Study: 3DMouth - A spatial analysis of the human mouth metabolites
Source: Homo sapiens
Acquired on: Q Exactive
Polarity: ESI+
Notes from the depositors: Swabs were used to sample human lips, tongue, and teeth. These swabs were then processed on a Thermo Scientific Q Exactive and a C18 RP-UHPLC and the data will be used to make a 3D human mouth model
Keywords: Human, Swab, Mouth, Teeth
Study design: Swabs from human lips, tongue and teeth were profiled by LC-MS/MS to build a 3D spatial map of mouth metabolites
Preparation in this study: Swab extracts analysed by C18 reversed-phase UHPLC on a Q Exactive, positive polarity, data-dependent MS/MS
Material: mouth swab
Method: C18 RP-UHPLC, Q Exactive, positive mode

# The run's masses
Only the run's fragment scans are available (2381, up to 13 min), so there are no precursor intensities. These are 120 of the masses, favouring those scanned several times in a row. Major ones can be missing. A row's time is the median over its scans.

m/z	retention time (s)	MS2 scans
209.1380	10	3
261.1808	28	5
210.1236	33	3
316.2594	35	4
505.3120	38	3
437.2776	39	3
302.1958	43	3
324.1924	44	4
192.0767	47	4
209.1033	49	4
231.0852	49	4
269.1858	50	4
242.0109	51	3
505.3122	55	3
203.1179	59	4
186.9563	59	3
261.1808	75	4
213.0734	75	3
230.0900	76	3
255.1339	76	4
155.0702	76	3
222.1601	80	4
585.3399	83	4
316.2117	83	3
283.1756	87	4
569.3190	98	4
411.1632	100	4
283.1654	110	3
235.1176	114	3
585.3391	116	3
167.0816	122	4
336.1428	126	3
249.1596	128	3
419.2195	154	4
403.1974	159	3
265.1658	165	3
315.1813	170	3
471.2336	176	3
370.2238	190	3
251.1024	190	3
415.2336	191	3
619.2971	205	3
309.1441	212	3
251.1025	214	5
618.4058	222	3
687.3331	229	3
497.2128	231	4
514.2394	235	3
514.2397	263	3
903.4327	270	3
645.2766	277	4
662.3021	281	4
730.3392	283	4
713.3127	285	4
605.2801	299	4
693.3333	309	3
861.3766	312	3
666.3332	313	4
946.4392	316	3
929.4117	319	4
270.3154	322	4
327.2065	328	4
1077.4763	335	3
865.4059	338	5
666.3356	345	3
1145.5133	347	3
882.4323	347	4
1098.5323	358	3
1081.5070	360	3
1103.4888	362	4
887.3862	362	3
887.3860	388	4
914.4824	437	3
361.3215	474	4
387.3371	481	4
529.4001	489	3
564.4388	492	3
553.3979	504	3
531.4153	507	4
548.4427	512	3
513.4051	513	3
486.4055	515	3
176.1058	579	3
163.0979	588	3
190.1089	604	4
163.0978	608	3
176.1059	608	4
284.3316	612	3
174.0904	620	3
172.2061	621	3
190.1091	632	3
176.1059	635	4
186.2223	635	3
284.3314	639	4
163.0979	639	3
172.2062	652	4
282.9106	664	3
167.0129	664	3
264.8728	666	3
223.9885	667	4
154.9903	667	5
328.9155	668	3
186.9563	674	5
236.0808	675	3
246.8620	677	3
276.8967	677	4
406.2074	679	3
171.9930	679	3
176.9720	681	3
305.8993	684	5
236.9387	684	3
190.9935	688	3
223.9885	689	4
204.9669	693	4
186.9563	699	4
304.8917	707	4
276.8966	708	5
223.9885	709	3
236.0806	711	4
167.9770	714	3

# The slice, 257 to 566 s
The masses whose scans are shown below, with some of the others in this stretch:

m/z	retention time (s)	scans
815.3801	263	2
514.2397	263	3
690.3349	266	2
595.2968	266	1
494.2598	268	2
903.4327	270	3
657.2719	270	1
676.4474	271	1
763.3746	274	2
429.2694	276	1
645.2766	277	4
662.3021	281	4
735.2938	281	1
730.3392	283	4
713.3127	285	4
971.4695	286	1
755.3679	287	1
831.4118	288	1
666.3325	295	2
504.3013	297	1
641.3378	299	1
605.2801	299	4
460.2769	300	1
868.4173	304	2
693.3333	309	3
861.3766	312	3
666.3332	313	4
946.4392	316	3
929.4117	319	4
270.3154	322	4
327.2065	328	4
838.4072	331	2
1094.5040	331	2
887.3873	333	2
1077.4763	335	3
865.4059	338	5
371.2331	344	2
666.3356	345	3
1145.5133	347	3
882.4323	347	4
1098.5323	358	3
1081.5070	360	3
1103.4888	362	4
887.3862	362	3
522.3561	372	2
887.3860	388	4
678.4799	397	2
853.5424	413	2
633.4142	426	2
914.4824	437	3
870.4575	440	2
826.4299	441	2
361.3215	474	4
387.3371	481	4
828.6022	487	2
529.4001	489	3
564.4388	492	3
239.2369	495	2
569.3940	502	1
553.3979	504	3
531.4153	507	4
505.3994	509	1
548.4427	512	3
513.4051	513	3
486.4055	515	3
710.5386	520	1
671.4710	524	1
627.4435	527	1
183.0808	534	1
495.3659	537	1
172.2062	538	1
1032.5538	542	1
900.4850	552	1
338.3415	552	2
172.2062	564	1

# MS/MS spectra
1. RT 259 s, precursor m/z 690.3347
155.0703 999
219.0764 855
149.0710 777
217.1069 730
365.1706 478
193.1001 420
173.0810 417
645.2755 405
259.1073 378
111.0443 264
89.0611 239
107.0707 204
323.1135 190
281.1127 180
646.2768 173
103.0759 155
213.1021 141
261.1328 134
Neutral losses: C2H7N to 645.2755. Fragments with one fitting formula: 89.0611 C4H9O2+.

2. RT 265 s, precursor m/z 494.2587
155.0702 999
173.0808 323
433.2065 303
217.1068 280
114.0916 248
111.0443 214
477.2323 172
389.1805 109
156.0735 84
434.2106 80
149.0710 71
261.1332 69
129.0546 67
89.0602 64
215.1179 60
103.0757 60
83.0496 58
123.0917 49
Best ion formula, uncertain: C22H40NO11+. Estimated probability 0.69.
Peak assignments: 477.2323: C22H37O11+; 433.2065: C20H33O10+; 389.1805: C18H29O9+; 261.1332: C12H21O6+; 217.1068: C10H17O5+; 129.0546: C6H9O3+; 111.0443: C6H7O2+; 103.0757: C5H11O2+; 89.0602: C4H9O2+; 83.0496: C5H7O+

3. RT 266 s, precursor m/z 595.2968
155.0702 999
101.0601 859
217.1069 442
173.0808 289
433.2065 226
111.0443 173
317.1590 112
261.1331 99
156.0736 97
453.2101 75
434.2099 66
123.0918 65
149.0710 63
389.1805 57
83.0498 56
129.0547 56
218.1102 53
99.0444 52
C27H47O14+; most likely C27H46O14 as [M+H]+. No structure assigned. Estimated probability 0.82.
Peak assignments: 433.2065: C20H33O10+; 389.1805: C18H29O9+; 317.1590: C15H25O7+; 261.1331: C12H21O6+; 217.1069: C10H17O5+; 129.0547: C6H9O3+; 111.0443: C6H7O2+; 101.0601: C5H9O2+; 99.0444: C5H7O2+; 83.0498: C5H7O+

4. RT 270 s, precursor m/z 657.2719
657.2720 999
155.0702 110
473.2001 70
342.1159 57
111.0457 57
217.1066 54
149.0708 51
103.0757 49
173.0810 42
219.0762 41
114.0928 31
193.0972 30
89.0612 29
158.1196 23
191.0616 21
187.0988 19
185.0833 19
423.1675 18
C29H46NaO15+; most likely C29H46O15 as [M+Na]+. No structure assigned. Another ion of the same compound would help confirm this. Estimated probability 0.83.
Peak assignments: 657.2720: C29H46NaO15+ precursor; 187.0988: C9H15O4+; 185.0833: C9H13O4+; 111.0457: C6H7O2+; 103.0757: C5H11O2+; 89.0612: C4H9O2+

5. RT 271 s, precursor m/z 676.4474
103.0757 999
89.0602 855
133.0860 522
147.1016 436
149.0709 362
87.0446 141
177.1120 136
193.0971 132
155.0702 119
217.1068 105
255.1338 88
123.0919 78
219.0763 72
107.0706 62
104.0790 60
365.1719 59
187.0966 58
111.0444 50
C31H66NO14+; most likely C31H62O14 as [M+NH4]+. No structure assigned. Estimated probability 0.74.
Peak assignments: 365.1719: C23H25O4+; 217.1068: C10H17O5+; 187.0966: C9H15O4+; 177.1120: C8H17O4+; 147.1016: C7H15O3+; 133.0860: C6H13O3+; 111.0444: C6H7O2+; 107.0706: C4H11O3+; 103.0757: C5H11O2+; 89.0602: C4H9O2+; 87.0446: C4H7O2+

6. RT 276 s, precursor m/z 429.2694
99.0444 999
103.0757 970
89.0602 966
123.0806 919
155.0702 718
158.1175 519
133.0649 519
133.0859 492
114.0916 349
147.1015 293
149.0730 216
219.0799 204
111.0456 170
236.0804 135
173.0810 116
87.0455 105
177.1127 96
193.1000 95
C19H41O10+; most likely C19H40O10 as [M+H]+. No structure assigned. Estimated probability 0.71.
Structure candidates for C19H40O10 [M+H]+, most likely first: nonaethylene glycol monomethyl ether, COCCOCCOCCOCCOCCOCCOCCOCCOCCO (0.16); something else (0.84)
Peak assignments: 193.1000: C15H13+; 177.1127: C8H17O4+; 147.1015: C7H15O3+; 133.0859: C6H13O3+; 133.0649: C9H9O+; 123.0806: C8H11O+; 111.0456: C6H7O2+; 103.0757: C5H11O2+; 99.0444: C5H7O2+; 89.0602: C4H9O2+; 87.0455: C4H7O2+

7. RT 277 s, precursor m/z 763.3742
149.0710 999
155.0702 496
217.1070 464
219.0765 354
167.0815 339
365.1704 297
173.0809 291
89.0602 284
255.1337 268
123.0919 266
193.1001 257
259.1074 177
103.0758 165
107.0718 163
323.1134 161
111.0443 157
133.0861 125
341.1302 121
Fragments with one fitting formula: 89.0602 C4H9O2+.

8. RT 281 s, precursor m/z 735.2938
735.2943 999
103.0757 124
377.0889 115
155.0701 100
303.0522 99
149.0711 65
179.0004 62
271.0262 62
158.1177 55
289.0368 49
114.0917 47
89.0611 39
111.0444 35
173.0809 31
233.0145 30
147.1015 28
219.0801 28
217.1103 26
Fragments with one fitting formula: 89.0611 C4H9O2+.

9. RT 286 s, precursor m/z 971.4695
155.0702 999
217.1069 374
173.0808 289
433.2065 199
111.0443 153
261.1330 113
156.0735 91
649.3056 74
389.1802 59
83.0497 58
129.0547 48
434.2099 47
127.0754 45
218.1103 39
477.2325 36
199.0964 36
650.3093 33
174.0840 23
Best ion formula, uncertain: C44H75O23+. Another ion of the same compound would help confirm this. Estimated probability 0.84.
Peak assignments: 649.3056: C30H49O15+; 261.1330: C12H21O6+; 217.1069: C10H17O5+; 129.0547: C6H9O3+; 127.0754: C7H11O2+; 111.0443: C6H7O2+; 83.0497: C5H7O+

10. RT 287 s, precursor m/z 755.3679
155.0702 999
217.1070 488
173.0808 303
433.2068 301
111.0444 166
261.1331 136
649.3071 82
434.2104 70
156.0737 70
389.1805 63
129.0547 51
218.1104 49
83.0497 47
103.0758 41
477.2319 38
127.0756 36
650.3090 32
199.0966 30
C34H59O18+; most likely C34H58O18 as [M+H]+. No structure assigned. Estimated probability 0.72.
Peak assignments: 649.3071: C30H49O15+; 433.2068: C20H33O10+; 389.1805: C18H29O9+; 261.1331: C12H21O6+; 217.1070: C10H17O5+; 129.0547: C6H9O3+; 111.0444: C6H7O2+; 103.0758: C5H11O2+; 83.0497: C5H7O+

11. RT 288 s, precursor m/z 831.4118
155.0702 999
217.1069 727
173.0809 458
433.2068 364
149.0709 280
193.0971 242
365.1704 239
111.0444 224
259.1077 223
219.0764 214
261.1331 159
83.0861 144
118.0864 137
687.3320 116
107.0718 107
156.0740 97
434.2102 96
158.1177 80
Fragments with one fitting formula: 118.0864 C5H12NO2+, 83.0861 C6H11+.

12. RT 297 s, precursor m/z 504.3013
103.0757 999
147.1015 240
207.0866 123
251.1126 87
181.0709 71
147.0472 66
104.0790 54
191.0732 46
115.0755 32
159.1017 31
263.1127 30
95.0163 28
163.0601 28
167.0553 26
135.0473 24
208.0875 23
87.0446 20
Best ion formula, uncertain: C27H42N3O6+. This spectrum alone may not be enough to confirm it. Estimated probability 0.53.
Peak assignments: 207.0866: C8H15O6+; 181.0709: C6H13O6+; 147.1015: C7H15O3+; 103.0757: C5H11O2+

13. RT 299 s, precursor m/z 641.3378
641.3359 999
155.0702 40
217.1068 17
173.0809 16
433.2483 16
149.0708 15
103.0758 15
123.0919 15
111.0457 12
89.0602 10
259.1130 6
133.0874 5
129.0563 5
Best ion formula, uncertain: C29H53O15+. Estimated probability 0.59.
Peak assignments: 641.3359: C29H53O15+ precursor; 433.2483: C21H37O9+; 259.1130: C19H15O+; 217.1068: C10H17O5+; 133.0874: C6H13O3+; 129.0563: C6H9O3+; 111.0457: C6H7O2+; 103.0758: C5H11O2+; 89.0602: C4H9O2+

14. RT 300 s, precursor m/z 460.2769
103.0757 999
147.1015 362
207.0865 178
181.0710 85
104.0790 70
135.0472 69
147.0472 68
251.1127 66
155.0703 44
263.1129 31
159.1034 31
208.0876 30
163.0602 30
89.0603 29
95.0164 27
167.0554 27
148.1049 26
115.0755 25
Best ion formula, uncertain: C19H42NO11+. This spectrum alone may not be enough to confirm it. Estimated probability 0.68.
Structure candidates for C19H38O11 [M+NH4]+, most likely first: O=C(O)CCOCCOCCOCCOCCOCCOCCOCCOCCO (0.07); COC(=O)COCCOCCOCCOCCOCCOCCOCCOCCO (0.05); something else (0.88)
Peak assignments: 251.1127: C10H19O7+; 207.0865: C8H15O6+; 181.0710: C6H13O6+; 147.1015: C7H15O3+; 103.0757: C5H11O2+

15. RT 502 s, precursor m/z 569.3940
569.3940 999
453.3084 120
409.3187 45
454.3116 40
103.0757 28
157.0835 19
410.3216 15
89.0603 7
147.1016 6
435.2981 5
Best ion formula, uncertain: C32H54N2NaO5+. Another ion of the same compound would help confirm this. Estimated probability 0.83.
Peak assignments: 569.3940: C32H54N2NaO5+ precursor; 453.3084: C26H42N2NaO3+; 435.2981: C26H40N2NaO2+; 157.0835: C6H14NaO3+; 147.1016: C7H15O3+; 103.0757: C5H11O2+

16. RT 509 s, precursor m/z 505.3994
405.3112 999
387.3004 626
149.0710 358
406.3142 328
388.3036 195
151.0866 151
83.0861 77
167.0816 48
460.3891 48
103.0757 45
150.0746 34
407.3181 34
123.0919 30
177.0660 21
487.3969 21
Fragments with one fitting formula: 83.0861 C6H11+. Candidate ion formulas, none certain: C30H53N2O4+, score 0.36.

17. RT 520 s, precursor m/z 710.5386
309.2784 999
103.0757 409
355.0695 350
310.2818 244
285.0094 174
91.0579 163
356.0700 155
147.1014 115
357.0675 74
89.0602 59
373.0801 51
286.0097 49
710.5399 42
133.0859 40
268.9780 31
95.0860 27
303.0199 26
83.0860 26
Best ion formula, uncertain: C37H76NO11+. Estimated probability 0.74.
Structure candidates for C37H72O11 [M+NH4]+, most likely first: CCCCCCCCC=CCCCCCCCC(=O)OCCOCCOCCOCCOCCOCCOCCOCCOCCOC (in silico) (0.13); something else (0.87)
Peak assignments: 710.5399: C37H76NO11+ precursor; 309.2784: C20H37O2+; 147.1014: C7H15O3+; 103.0757: C5H11O2+

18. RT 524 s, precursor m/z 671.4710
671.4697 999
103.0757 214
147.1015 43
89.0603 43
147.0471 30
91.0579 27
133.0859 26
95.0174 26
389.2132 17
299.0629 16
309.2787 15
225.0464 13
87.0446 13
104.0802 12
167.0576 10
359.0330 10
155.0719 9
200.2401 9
Best ion formula, uncertain: C35H68NaO10+. Estimated probability 0.59.
Structure candidates for C35H68O10 [M+Na]+, most likely first: CCCCCCCCC=CCCCCCCCC(=O)OCCOCCOCCOCCOCCOCCOCCOCCOC (in silico) (0.15); something else (0.85)
Peak assignments: 671.4697: C35H68NaO10+ precursor; 389.2132: C17H34NaO8+; 147.1015: C7H15O3+; 103.0757: C5H11O2+; 87.0446: C4H7O2+

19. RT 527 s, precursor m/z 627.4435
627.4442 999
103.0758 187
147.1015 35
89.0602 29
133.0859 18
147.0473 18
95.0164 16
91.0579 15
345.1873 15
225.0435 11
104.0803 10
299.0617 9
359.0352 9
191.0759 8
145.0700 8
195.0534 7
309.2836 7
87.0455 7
Best ion formula, uncertain: C33H64NaO9+. Estimated probability 0.75.
Structure candidates for C33H64O9 [M+Na]+, most likely first: CCCCCCCCC=CCCCCCCCC(=O)OCCOCCOCCOCCOCCOCCOCCOC (in silico) (0.15); something else (0.85)
Peak assignments: 627.4442: C33H64NaO9+ precursor; 345.1873: C15H30NaO7+; 147.1015: C7H15O3+; 103.0758: C5H11O2+

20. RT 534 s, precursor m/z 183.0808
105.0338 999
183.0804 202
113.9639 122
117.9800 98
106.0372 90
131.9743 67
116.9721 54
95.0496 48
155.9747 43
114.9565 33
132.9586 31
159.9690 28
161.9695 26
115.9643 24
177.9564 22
[M+H]+ of C13H10O, probably Benzophenone, O=C(c1ccccc1)c1ccccc1. Estimated probability 0.78. Likely class: Benzene and substituted derivatives.
Structure candidates for C13H10O [M+H]+, most likely first: Benzophenone, O=C(c1ccccc1)c1ccccc1 (0.78); something else (0.22)
Peak assignments: 183.0804: C13H11O+ precursor; 105.0338: C7H5O+ benzoyl; 95.0496: C6H7O+

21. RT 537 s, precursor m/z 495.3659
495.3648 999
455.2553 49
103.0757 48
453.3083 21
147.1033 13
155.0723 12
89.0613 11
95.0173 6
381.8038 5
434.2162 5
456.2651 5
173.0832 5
Best ion formula, uncertain: C27H52NaO6+. Another ion of the same compound would help confirm this.

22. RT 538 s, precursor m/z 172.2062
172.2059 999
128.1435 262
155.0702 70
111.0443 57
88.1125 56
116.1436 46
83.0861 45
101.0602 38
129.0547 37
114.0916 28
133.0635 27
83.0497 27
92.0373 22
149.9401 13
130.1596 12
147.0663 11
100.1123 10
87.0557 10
C11H26N+; most likely C11H25N as [M+H]+. No structure assigned. Estimated probability 0.82.
Peak assignments: 172.2059: C11H26N+ precursor; 130.1596: C8H20N+; 128.1435: C8H18N+; 116.1436: C7H18N+; 88.1125: C5H14N+; 83.0861: C6H11+

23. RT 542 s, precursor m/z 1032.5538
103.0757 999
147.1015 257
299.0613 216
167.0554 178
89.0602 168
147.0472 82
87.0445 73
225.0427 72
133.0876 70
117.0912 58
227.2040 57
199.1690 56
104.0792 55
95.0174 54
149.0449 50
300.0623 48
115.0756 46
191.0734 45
Fragments with one fitting formula: 89.0602 C4H9O2+, 87.0445 C4H7O2+.

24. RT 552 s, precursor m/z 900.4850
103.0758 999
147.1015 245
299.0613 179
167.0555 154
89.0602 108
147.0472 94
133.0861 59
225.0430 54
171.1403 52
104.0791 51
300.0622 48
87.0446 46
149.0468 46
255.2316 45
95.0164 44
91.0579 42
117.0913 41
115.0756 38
Fragments with one fitting formula: 171.1403 C10H19O2+, 89.0602 C4H9O2+.

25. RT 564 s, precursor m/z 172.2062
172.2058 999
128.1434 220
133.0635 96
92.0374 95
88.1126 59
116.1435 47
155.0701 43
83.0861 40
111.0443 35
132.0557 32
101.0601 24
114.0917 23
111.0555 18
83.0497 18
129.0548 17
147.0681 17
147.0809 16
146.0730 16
C11H26N+; most likely C11H25N as [M+H]+. No structure assigned. Estimated probability 0.78. Likely class: Organonitrogen compounds. This scan alone may not settle the call.
Peak assignments: 172.2058: C11H26N+ precursor; 128.1434: C8H18N+; 116.1435: C7H18N+; 88.1126: C5H14N+; 83.0861: C6H11+

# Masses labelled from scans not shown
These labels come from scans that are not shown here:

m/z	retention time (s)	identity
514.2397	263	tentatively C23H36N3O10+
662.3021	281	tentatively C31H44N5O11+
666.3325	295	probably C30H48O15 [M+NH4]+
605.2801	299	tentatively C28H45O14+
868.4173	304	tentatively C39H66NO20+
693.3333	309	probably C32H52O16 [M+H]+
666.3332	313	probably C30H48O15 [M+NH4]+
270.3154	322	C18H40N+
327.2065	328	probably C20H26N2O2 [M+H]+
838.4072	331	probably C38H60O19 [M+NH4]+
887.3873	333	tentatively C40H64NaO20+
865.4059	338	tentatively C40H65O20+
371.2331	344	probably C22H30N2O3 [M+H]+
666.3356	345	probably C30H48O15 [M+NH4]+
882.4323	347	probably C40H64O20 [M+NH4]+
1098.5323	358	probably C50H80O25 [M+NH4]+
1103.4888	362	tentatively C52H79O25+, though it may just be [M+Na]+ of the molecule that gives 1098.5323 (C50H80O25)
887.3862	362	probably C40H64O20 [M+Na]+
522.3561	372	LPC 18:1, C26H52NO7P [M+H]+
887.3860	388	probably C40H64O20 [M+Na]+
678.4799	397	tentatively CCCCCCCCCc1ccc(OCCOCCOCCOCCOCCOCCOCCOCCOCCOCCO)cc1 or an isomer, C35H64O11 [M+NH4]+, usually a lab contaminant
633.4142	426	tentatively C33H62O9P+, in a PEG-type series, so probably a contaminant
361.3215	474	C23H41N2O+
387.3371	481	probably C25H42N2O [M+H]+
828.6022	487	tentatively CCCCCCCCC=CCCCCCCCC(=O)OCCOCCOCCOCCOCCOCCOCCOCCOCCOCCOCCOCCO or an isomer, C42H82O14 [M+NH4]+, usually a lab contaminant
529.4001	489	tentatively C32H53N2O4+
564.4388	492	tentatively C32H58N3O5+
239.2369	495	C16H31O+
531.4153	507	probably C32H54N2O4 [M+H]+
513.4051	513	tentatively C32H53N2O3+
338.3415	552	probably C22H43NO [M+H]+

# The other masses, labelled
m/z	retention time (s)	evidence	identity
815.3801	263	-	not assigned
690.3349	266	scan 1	not assigned
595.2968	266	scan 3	probably C27H46O14 [M+H]+
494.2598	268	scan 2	tentatively C22H40NO11+, in a PEG-type series, so probably a contaminant
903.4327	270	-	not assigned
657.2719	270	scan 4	probably C29H46O15 [M+Na]+
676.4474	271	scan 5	probably C31H62O14 [M+NH4]+
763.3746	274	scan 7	not assigned
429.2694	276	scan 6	probably C19H40O10 [M+H]+
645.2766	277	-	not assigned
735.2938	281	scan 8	not assigned
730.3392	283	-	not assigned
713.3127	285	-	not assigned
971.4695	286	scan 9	tentatively C44H75O23+
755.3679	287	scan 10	probably C34H58O18 [M+H]+
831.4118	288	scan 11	not assigned
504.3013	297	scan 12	tentatively C27H42N3O6+
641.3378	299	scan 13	tentatively C29H53O15+
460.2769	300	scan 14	tentatively C19H42NO11+
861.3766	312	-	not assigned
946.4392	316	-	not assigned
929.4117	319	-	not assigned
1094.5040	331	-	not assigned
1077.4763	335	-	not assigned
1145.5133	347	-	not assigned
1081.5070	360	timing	probably [M+H]+ of the molecule that gives 1098.5323 (C50H80O25)
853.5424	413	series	likely a PEG-type polymer or detergent, in a series with steps of C2H4O
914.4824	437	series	likely a PEG-type polymer or detergent, in a series with steps of C2H4O
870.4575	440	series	likely a PEG-type polymer or detergent, in a series with steps of C2H4O
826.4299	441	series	likely a PEG-type polymer or detergent, in a series with steps of C2H4O
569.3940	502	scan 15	tentatively C32H54N2NaO5+
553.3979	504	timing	probably [M+Na]+ of the molecule that gives 531.4153 (C32H54N2O4)
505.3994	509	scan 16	not assigned
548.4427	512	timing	probably [M+NH4]+ of the molecule that gives 531.4153 (C32H54N2O4)
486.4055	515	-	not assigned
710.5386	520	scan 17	tentatively C37H76NO11+
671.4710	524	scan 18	tentatively C35H68NaO10+
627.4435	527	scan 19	tentatively C33H64NaO9+
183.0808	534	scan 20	likely Benzophenone, C13H10O [M+H]+, usually a lab contaminant
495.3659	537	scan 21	tentatively C27H52NaO6+
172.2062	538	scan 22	probably C11H25N [M+H]+
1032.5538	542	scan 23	not assigned
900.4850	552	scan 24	not assigned
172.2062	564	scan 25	probably C11H25N [M+H]+

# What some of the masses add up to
- At 358 s, 2 masses probably come from one molecule, C50H80O25: 1098.5323 [M+NH4]+ and 1081.5070 [M+H]+.
- At 507 s, 3 masses probably come from one molecule, C32H54N2O4: 531.4153 [M+H]+, 553.3979 [M+Na]+ and 548.4427 [M+NH4]+.